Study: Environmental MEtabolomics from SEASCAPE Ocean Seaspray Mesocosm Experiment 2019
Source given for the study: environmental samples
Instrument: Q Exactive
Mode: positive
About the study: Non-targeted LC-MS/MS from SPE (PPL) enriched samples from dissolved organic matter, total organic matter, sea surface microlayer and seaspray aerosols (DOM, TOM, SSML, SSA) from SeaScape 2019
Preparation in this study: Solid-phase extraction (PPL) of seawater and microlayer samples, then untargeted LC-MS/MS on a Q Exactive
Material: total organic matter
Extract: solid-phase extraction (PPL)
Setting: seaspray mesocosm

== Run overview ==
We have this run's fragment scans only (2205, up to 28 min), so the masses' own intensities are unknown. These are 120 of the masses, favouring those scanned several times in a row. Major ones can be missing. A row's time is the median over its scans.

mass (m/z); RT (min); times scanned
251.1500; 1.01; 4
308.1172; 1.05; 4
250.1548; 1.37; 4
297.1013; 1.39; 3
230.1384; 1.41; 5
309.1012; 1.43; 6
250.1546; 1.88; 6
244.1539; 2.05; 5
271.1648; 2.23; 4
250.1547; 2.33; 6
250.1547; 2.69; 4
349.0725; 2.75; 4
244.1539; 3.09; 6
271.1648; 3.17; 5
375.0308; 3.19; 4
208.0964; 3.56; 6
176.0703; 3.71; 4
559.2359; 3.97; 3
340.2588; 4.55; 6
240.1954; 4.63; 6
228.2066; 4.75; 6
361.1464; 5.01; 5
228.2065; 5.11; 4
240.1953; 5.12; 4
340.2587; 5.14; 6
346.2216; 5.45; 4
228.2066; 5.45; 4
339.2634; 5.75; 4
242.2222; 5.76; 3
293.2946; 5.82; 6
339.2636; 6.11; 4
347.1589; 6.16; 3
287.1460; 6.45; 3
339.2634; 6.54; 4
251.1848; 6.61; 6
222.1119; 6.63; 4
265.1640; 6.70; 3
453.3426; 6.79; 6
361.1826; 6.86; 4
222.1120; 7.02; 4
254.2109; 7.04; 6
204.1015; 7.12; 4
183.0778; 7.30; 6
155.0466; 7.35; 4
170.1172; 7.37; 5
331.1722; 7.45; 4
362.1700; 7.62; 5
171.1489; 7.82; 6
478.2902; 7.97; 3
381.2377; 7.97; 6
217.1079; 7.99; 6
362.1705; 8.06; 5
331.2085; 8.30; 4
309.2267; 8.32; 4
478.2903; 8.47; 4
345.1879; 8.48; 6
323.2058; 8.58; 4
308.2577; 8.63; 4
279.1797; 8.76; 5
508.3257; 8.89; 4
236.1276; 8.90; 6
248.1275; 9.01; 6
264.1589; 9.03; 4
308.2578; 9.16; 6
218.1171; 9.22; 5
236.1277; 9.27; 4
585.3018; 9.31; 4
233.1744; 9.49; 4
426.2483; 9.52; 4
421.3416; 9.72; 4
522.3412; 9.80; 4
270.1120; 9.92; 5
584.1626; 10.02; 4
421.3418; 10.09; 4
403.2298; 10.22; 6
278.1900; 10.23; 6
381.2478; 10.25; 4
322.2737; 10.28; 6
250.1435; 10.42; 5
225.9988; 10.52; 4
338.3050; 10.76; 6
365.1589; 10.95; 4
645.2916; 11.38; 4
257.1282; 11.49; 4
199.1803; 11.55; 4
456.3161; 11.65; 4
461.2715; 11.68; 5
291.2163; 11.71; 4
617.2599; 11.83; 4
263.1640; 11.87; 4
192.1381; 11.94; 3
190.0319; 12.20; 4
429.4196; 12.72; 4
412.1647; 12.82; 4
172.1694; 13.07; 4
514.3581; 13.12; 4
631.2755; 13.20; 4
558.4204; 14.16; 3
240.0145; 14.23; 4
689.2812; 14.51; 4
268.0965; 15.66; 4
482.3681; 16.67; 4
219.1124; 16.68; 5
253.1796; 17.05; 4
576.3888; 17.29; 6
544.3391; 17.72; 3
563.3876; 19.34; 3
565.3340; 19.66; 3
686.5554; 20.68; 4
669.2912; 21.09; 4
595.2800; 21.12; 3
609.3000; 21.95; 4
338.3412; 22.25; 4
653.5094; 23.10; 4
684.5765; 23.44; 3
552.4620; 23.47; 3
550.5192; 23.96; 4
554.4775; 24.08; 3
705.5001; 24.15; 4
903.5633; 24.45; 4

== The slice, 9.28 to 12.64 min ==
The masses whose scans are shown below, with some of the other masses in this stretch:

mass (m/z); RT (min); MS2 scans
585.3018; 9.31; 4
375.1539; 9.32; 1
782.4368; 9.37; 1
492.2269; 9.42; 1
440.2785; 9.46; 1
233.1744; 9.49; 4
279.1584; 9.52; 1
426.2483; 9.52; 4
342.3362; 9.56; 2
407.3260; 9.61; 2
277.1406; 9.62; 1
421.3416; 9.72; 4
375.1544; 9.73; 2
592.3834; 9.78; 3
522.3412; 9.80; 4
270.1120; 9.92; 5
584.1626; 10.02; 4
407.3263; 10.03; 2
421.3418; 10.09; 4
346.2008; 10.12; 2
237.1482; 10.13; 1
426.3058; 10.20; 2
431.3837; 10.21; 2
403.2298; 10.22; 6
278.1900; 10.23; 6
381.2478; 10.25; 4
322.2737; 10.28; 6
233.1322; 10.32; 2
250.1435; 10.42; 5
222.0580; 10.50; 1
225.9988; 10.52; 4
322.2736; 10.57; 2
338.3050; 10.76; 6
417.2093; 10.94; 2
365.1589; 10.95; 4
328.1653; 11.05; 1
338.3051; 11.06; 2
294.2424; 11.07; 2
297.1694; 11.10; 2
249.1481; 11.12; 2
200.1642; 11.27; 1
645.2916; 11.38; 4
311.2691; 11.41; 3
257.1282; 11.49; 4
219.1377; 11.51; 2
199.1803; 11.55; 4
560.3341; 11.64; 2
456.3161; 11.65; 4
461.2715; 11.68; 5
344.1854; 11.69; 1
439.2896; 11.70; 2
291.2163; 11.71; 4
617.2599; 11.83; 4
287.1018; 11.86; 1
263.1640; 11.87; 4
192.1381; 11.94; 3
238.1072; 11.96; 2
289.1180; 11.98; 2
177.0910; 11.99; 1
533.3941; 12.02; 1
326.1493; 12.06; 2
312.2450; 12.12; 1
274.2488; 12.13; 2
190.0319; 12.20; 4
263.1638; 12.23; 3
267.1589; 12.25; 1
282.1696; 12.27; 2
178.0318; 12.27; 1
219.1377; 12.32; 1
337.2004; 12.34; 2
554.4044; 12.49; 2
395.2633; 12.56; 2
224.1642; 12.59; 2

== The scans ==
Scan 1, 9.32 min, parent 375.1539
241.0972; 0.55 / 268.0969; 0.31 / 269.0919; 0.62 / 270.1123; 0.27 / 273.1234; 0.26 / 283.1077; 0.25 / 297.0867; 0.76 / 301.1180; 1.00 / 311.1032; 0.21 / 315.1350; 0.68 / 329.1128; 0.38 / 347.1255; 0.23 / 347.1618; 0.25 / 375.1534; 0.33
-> C19H23N2O6+; most likely C19H22N2O6 as [M+H]+. No structure assigned.
Annotated peaks: 241.0972 = C14H13N2O2+ | 268.0969 = C16H14NO3+ | 269.0919 = C15H13N2O3+ | 270.1123 = C16H16NO3+ | 273.1234 = C15H17N2O3+ | 283.1077 = C16H15N2O3+ | 297.0867 = C16H13N2O4+ | 301.1180 = C16H17N2O4+ | 311.1032 = C17H15N2O4+ | 329.1128 = C17H17N2O5+ | 375.1534 = precursor

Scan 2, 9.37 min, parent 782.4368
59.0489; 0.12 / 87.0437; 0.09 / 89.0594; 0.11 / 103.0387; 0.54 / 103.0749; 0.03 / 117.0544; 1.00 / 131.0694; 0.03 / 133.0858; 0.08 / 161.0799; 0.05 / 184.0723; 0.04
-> [M+NH4]+ of C33H64O19; best candidate, uncertain: COC(=O)COCCOCCOCCOCCOCCOCCOCCOCCOCCOCCOCCOCCOCCOCCOCC(=O)O. Class: Carboxylic acids and derivatives.
Ranked candidates for C33H64O19 [M+NH4]+: COC(=O)COCCOCCOCCOCCOCCOCCOCCOCCOCCOCCOCCOCCOCCOCCOCC(=O)O, p=0.65 | other, p=0.35
Annotated peaks: 59.0489 = C3H7O+ | 87.0437 = C4H7O2+ | 89.0594 = C4H9O2+ | 103.0387 = C4H7O3+ | 117.0544 = C5H9O3+ | 133.0858 = C6H13O3+ | 161.0799 = C7H13O4+

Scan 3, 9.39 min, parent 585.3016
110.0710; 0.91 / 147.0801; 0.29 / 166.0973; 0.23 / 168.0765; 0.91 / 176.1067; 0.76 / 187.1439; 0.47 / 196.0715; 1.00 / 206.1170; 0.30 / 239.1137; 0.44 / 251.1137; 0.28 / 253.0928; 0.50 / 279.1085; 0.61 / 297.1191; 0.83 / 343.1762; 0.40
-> C29H41N6O7+; most likely C29H40N6O7 as [M+H]+. No structure assigned. Class: Peptidomimetics.
Annotated peaks: 110.0710 = C5H8N3+ | 147.0801 = C10H11O+ | 166.0973 = C8H12N3O+ | 168.0765 = C7H10N3O2+ | 176.1067 = C11H14NO+ | 187.1439 = C9H19N2O2+ | 196.0715 = C8H10N3O3+ | 206.1170 = C12H16NO2+ | 239.1137 = C10H15N4O3+ | 251.1137 = C11H15N4O3+ | 253.0928 = C10H13N4O4+ | 279.1085 = C12H15N4O4+ | 297.1191 = C12H17N4O5+ | 343.1762 = C18H23N4O3+

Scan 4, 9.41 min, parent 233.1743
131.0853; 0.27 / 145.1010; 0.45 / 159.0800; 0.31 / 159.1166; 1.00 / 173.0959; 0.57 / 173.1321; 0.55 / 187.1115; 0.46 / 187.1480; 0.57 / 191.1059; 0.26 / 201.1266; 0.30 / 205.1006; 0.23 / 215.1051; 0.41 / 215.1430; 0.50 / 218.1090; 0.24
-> Formula: undetermined. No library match.

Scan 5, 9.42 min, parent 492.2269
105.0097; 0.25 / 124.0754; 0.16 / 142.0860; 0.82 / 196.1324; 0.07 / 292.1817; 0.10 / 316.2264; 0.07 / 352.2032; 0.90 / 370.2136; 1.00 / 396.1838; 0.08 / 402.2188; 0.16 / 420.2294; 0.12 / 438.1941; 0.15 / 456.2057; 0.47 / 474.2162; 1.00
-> Mass differences fit H2O to 474.2162, 2 H2O to 456.2057, 3 H2O to 438.1941. Small ions: 142.0860 C7H12NO2+, 124.0754 C7H10NO+. Formula: undetermined. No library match.

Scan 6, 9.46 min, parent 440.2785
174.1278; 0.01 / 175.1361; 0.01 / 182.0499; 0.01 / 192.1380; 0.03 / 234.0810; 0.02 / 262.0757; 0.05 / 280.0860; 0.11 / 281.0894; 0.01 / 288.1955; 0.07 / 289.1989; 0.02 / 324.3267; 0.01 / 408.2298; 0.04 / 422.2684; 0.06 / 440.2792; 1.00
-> Best ion formula, uncertain: C27H38NO4+. This scan alone may not settle the call.

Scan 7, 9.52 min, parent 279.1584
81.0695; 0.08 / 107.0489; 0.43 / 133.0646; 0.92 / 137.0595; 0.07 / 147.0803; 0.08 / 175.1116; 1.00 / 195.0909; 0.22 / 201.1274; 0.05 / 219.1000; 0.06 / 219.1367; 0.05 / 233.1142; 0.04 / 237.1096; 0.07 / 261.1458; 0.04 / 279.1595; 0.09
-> C16H23O4+; most likely C16H22O4 as [M+H]+. No structure assigned.
Annotated peaks: 81.0695 = C6H9+ | 107.0489 = C7H7O+ | 133.0646 = C9H9O+ | 137.0595 = C8H9O2+ | 147.0803 = C10H11O+ | 175.1116 = C12H15O+ | 201.1274 = C14H17O+ | 219.1367 = C14H19O2+ | 279.1595 = precursor

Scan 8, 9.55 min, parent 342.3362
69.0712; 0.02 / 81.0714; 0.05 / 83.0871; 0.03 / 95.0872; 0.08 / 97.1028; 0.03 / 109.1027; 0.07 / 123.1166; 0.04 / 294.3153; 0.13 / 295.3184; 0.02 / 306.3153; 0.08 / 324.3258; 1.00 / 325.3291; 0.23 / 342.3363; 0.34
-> Best ion formula, uncertain: C21H44NO2+. This scan alone may not settle the call.
Annotated peaks: 123.1166 = C9H15+ | 294.3153 = C20H40N+ | 306.3153 = C21H40N+ | 324.3258 = C21H42NO+ | 342.3363 = precursor

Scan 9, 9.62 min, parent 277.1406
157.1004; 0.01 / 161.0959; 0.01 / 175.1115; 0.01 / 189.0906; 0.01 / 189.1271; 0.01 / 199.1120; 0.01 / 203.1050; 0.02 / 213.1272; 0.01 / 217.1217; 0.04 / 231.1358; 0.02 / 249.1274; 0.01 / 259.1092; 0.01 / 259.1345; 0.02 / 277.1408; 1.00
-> Best ion formula, uncertain: C14H22NaO4+. This scan alone may not settle the call.
Annotated peaks: 157.1004 = C12H13+ | 161.0959 = C11H13O+ | 175.1115 = C12H15O+ | 189.0906 = C12H13O2+ | 189.1271 = C13H17O+ | 199.1120 = C14H15O+ | 217.1217 = C14H17O2+ | 231.1358 = C13H20NaO2+ | 277.1408 = precursor

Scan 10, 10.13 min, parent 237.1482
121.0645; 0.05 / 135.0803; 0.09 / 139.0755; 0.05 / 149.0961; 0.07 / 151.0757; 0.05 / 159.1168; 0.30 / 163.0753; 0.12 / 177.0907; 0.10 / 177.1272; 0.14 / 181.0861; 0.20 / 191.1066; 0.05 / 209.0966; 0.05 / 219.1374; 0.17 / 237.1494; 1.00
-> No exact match. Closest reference: Zerumbone epoxide, CC1=CCCC2(C)OC2CC(C)(C)C=CC1=O ([M+H]+ 235.1693), shifted by +1.9793 (+O -CH2). Ion C14H21O3+, neutral C14H20O3. The link is tentative.
Annotated peaks: 121.0645 = C8H9O+ | 135.0803 = C9H11O+ | 139.0755 = C8H11O2+ | 149.0961 = C10H13O+ | 151.0757 = C9H11O2+ | 159.1168 = C12H15+ | 163.0753 = C10H11O2+ | 177.0907 = C11H13O2+ | 177.1272 = C12H17O+ | 181.0861 = C10H13O3+ | 191.1066 = C12H15O2+ | 219.1374 = C14H19O2+ | 237.1494 = precursor

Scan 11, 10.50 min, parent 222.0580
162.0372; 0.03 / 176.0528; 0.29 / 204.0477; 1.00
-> C11H12NO2S+; most likely C11H11NO2S as [M+H]+. No structure assigned.
Ranked candidates for C11H11NO2S [M+H]+: 4-(1,3-benzothiazol-2-yl)butanoic acid, O=C(O)CCCc1nc2ccccc2s1, p=0.25 | other, p=0.75
Annotated peaks: 176.0528 = C10H10NS+ | 204.0477 = C11H10NOS+

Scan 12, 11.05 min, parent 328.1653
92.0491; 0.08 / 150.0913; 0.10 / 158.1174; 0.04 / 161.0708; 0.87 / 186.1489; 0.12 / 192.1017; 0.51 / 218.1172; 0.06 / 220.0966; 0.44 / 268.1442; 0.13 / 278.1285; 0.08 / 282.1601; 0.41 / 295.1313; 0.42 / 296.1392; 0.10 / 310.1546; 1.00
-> C18H22N3O3+; most likely C18H21N3O3 as [M+H]+. No structure assigned.
Annotated peaks: 92.0491 = C6H6N+ | 150.0913 = C9H12NO+ | 158.1174 = C8H16NO2+ | 161.0708 = C9H9N2O+ | 192.1017 = C11H14NO2+ | 218.1172 = C13H16NO2+ | 220.0966 = C12H14NO3+ | 268.1442 = C16H18N3O+ | 278.1285 = C17H16N3O+ | 282.1601 = C17H20N3O+ | 295.1313 = C17H17N3O2+• | 296.1392 = C17H18N3O2+ | 310.1546 = C18H20N3O2+

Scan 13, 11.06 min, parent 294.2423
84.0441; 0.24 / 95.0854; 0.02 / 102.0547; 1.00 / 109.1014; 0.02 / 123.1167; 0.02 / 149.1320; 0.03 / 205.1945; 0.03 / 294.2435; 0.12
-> Ion formula C18H32NO2+; adduct and structure open.
Annotated peaks: 84.0441 = C4H6NO+ | 102.0547 = C4H8NO2+ | 294.2435 = precursor

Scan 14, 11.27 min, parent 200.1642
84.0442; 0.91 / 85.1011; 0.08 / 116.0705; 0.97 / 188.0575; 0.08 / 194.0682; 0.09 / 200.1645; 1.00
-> C11H22NO2+; most likely C11H21NO2 as [M+H]+. No structure assigned.
Annotated peaks: 84.0442 = C4H6NO+ | 85.1011 = C6H13+ | 116.0705 = C5H10NO2+ | 200.1645 = precursor

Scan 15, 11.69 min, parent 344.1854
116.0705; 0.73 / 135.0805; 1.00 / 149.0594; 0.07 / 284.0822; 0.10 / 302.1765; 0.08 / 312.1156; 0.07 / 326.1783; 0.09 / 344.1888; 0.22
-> Ion formula C20H26NO4+; adduct and structure open. Class: Benzene and substituted derivatives.
Annotated peaks: 116.0705 = C5H10NO2+ | 135.0805 = C9H11O+ | 149.0594 = C9H9O2+ | 344.1888 = precursor

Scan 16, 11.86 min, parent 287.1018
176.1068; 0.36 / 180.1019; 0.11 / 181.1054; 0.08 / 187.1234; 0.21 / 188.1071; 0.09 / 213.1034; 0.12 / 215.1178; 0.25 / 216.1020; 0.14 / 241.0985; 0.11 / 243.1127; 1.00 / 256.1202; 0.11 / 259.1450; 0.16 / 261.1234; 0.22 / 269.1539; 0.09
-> Ion formula C15H15N2O4+; adduct and structure open.
Annotated peaks: 187.1234 = C12H15N2+ | 188.1071 = C12H14NO+ | 215.1178 = C13H15N2O+ | 216.1020 = C13H14NO2+ | 243.1127 = C14H15N2O2+

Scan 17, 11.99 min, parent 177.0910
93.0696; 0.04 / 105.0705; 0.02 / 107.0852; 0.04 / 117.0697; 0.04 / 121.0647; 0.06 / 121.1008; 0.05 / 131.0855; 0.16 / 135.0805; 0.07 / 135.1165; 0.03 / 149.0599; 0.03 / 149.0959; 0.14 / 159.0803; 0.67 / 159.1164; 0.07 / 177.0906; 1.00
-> C11H13O2+; most likely C11H12O2 as [M+H]+. No structure assigned.
Annotated peaks: 93.0696 = C7H9+ | 107.0852 = C8H11+ | 117.0697 = C9H9+ | 121.0647 = C8H9O+ | 121.1008 = C9H13+ | 131.0855 = C10H11+ | 135.0805 = C9H11O+ | 149.0599 = C9H9O2+ | 149.0959 = C10H13O+ | 159.0803 = C11H11O+ | 177.0906 = precursor

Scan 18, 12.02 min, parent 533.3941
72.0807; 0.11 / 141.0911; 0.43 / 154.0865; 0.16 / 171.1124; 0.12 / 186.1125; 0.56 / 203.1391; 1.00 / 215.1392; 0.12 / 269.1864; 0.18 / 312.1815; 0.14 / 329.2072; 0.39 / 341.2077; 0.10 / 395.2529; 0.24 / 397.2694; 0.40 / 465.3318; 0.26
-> Best ion formula, uncertain: C31H53N2O5+.
Annotated peaks: 72.0807 = C4H10N+ | 141.0911 = C8H13O2+ | 154.0865 = C8H12NO2+ | 171.1124 = C8H15N2O2+ | 186.1125 = C9H16NO3+ | 203.1391 = C9H19N2O3+ | 215.1392 = C10H19N2O3+ | 269.1864 = C14H25N2O3+ | 329.2072 = C16H29N2O5+ | 341.2077 = C17H29N2O5+ | 395.2529 = C21H35N2O5+ | 397.2694 = C21H37N2O5+ | 465.3318 = C26H45N2O5+

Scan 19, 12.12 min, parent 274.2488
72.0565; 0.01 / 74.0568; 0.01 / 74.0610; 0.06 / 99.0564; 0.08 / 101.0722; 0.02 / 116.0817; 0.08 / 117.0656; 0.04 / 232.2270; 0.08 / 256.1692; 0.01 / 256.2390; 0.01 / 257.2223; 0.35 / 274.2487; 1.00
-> C14H32N3O2+; most likely C14H31N3O2 as [M+H]+. No structure assigned.
Ranked candidates for C14H31N3O2 [M+H]+: 2-(3-decoxy-2-hydroxypropyl)guanidine, CCCCCCCCCCOCC(O)CN=C(N)N, p=0.48 | other, p=0.52
Annotated peaks: 116.0817 = C4H10N3O+ | 117.0656 = C4H9N2O2+ | 232.2270 = C13H30NO2+ | 257.2223 = C14H29N2O2+ | 274.2487 = precursor

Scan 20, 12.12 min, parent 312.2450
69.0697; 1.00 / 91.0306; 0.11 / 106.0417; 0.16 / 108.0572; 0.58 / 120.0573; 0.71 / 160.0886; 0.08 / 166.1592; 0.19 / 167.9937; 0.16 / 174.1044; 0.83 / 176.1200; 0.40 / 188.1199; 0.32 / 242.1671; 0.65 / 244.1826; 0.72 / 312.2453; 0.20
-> Mass differences fit C5H8 to 244.1826. Small ions: 166.1592 C11H20N+, 69.0697 C5H9+. Tentative formulas, best first: C19H35ClN+ 0.08. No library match.

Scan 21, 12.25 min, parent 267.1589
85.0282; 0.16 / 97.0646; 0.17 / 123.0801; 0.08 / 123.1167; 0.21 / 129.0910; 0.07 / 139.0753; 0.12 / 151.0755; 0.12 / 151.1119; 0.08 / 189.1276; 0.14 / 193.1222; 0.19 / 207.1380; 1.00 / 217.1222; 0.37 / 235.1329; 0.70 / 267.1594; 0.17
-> Ion formula C15H23O4+; adduct and structure open.
Annotated peaks: 85.0282 = C4H5O2+ | 97.0646 = C6H9O+ | 123.0801 = C8H11O+ | 123.1167 = C9H15+ | 129.0910 = C7H13O2+ | 139.0753 = C8H11O2+ | 151.0755 = C9H11O2+ | 151.1119 = C10H15O+ | 189.1276 = C13H17O+ | 193.1222 = C12H17O2+ | 207.1380 = C13H19O2+ | 217.1222 = C14H17O2+ | 235.1329 = C14H19O3+ | 267.1594 = precursor

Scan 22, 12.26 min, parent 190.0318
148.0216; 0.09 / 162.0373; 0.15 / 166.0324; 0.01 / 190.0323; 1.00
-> Ion formula C10H8NOS+; adduct and structure open.
Ranked candidates for C10H9NO2S [M+H-H2O]+: 3-(1,3-benzothiazol-2-yl)propanoic acid, O=C(O)CCc1nc2ccccc2s1, p=0.37 | other, p=0.63
Annotated peaks: 148.0216 = C8H6NS+ | 162.0373 = C9H8NS+ | 190.0323 = precursor

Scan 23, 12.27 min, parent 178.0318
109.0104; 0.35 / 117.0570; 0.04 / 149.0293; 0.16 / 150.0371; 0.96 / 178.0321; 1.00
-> C9H8NOS+; most likely C9H7NOS as [M+H]+. No structure assigned. Class: Benzothiazoles.
Ranked candidates for C9H7NOS [M+H]+: 2-methyl-1,3-benzothiazole-5-carbaldehyde, Cc1nc2cc(C=O)ccc2s1, p=0.18 | 2-methyl-1,3-benzothiazole-6-carbaldehyde, Cc1nc2ccc(C=O)cc2s1, p=0.08 | 2-methyl-1,3-benzothiazole-7-carbaldehyde, Cc1nc2cccc(C=O)c2s1, p=0.03 | other, p=0.71
Annotated peaks: 109.0104 = C6H5S+ | 149.0293 = C8H7NS+• | 150.0371 = C8H8NS+ | 178.0321 = precursor

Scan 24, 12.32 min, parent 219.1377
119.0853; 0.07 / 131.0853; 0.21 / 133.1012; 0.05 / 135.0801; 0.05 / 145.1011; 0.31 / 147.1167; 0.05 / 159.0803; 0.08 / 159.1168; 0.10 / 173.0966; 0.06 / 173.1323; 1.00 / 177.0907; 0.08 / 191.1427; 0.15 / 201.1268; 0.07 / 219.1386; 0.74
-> Ion formula C14H19O2+; adduct and structure open.
Annotated peaks: 119.0853 = C9H11+ | 131.0853 = C10H11+ | 133.1012 = C10H13+ | 135.0801 = C9H11O+ | 145.1011 = C11H13+ | 147.1167 = C11H15+ | 159.0803 = C11H11O+ | 159.1168 = C12H15+ | 173.0966 = C12H13O+ | 173.1323 = C13H17+ | 177.0907 = C11H13O2+ | 191.1427 = C13H19O+ | 201.1268 = C14H17O+ | 219.1386 = precursor

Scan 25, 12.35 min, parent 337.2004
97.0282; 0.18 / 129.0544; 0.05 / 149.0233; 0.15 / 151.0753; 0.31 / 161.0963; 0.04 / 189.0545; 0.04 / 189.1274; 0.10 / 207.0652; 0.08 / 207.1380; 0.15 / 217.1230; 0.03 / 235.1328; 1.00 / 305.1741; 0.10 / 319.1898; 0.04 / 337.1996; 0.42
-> Ion formula C19H29O5+; adduct and structure open.
Annotated peaks: 97.0282 = C5H5O2+ | 129.0544 = C6H9O3+ | 149.0233 = C8H5O3+ | 151.0753 = C9H11O2+ | 189.1274 = C13H17O+ | 207.0652 = C11H11O4+ | 207.1380 = C13H19O2+ | 235.1328 = C14H19O3+ | 305.1741 = C18H25O4+ | 319.1898 = C19H27O4+ | 337.1996 = precursor

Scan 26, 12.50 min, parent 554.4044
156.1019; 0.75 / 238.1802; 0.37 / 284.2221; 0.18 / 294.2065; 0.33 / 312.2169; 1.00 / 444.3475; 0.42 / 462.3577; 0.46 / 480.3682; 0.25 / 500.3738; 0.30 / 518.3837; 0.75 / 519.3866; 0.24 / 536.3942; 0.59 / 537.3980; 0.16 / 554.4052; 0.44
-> Ion formula C31H56NO7+; adduct and structure open.
Annotated peaks: 156.1019 = C8H14NO2+ | 238.1802 = C14H24NO2+ | 284.2221 = C16H30NO3+ | 294.2065 = C17H28NO3+ | 312.2169 = C17H30NO4+ | 444.3475 = C28H46NO3+ | 462.3577 = C28H48NO4+ | 480.3682 = C28H50NO5+ | 500.3738 = C31H50NO4+ | 518.3837 = C31H52NO5+ | 536.3942 = C31H54NO6+ | 554.4052 = precursor

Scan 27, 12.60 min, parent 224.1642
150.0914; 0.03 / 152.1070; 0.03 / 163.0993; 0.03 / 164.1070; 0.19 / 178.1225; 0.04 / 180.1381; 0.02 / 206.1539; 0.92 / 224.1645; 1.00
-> C13H22NO2+; most likely C13H21NO2 as [M+H]+. No structure assigned.
Annotated peaks: 164.1070 = C10H14NO+ | 178.1225 = C11H16NO+ | 206.1539 = C13H20NO+ | 224.1645 = precursor

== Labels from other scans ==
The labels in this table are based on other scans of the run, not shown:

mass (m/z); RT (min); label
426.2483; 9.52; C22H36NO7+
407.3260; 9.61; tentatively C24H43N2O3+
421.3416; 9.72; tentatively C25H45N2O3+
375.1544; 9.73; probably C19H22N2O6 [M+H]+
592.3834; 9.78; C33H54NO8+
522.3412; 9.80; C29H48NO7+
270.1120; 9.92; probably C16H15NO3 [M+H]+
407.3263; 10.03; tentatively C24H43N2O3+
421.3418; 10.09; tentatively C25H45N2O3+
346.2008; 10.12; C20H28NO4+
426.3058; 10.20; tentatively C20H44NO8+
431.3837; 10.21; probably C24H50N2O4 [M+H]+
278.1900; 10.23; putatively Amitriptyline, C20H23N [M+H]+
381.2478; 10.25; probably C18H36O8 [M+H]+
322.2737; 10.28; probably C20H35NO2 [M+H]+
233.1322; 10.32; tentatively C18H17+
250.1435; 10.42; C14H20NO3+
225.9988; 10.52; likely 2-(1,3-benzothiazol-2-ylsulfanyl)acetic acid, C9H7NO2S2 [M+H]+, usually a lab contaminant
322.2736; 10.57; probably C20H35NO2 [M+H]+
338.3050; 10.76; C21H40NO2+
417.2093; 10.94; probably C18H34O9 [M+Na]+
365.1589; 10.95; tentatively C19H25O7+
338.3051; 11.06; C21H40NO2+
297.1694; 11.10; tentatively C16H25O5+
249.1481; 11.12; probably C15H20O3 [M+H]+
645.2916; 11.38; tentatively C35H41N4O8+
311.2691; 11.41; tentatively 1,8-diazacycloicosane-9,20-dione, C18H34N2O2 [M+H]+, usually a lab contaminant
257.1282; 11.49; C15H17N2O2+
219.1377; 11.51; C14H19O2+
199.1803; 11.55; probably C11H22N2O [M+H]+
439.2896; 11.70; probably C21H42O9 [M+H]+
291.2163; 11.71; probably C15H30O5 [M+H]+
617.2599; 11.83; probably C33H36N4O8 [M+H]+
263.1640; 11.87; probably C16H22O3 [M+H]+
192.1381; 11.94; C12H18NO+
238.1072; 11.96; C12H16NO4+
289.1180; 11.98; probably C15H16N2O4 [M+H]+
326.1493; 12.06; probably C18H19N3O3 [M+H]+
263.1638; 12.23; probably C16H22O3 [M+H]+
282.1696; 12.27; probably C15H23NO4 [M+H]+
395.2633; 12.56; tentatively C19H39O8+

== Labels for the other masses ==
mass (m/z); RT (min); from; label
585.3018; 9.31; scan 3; probably C29H40N6O7 [M+H]+
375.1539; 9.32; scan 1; probably C19H22N2O6 [M+H]+
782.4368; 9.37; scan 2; tentatively COC(=O)COCCOCCOCCOCCOCCOCCOCCOCCOCCOCCOCCOCCOCCOCCOCC(=O)O, C33H64O19 [M+NH4]+, usually a lab contaminant
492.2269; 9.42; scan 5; unknown
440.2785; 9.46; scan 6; tentatively C27H38NO4+
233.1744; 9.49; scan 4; unknown
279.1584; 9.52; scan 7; probably C16H22O4 [M+H]+
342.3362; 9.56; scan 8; tentatively C21H44NO2+
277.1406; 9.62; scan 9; tentatively C14H22NaO4+
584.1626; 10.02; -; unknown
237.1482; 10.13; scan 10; probably C14H20O3 [M+H]+
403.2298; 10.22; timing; probably [M+Na]+ of the molecule that gives 381.2478 (C18H36O8)
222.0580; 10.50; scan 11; probably C11H11NO2S [M+H]+
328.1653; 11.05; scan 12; probably C18H21N3O3 [M+H]+
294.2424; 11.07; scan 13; C18H32NO2+
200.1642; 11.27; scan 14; probably C11H21NO2 [M+H]+
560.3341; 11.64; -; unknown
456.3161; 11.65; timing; probably [M+NH4]+ of the molecule that gives 439.2896 (C21H42O9)
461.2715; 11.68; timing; probably [M+Na]+ of the molecule that gives 439.2896 (C21H42O9)
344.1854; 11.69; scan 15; C20H26NO4+
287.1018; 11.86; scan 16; C15H15N2O4+
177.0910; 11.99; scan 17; probably C11H12O2 [M+H]+
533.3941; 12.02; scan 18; tentatively C31H53N2O5+
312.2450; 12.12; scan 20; unknown
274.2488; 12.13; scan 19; probably C14H31N3O2 [M+H]+
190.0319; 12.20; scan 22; C10H8NOS+
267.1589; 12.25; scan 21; C15H23O4+
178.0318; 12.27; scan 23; probably C9H7NOS [M+H]+
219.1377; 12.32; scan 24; C14H19O2+
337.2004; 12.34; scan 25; C19H29O5+
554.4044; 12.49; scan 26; C31H56NO7+
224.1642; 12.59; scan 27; probably C13H21NO2 [M+H]+

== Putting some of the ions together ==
- At 10.25 min, 2 masses probably come from one molecule, C18H36O8: 381.2478 [M+H]+ and 403.2298 [M+Na]+.
- At 11.70 min, 3 masses probably come from one molecule, C21H42O9: 439.2896 [M+H]+, 461.2715 [M+Na]+ and 456.3161 [M+NH4]+.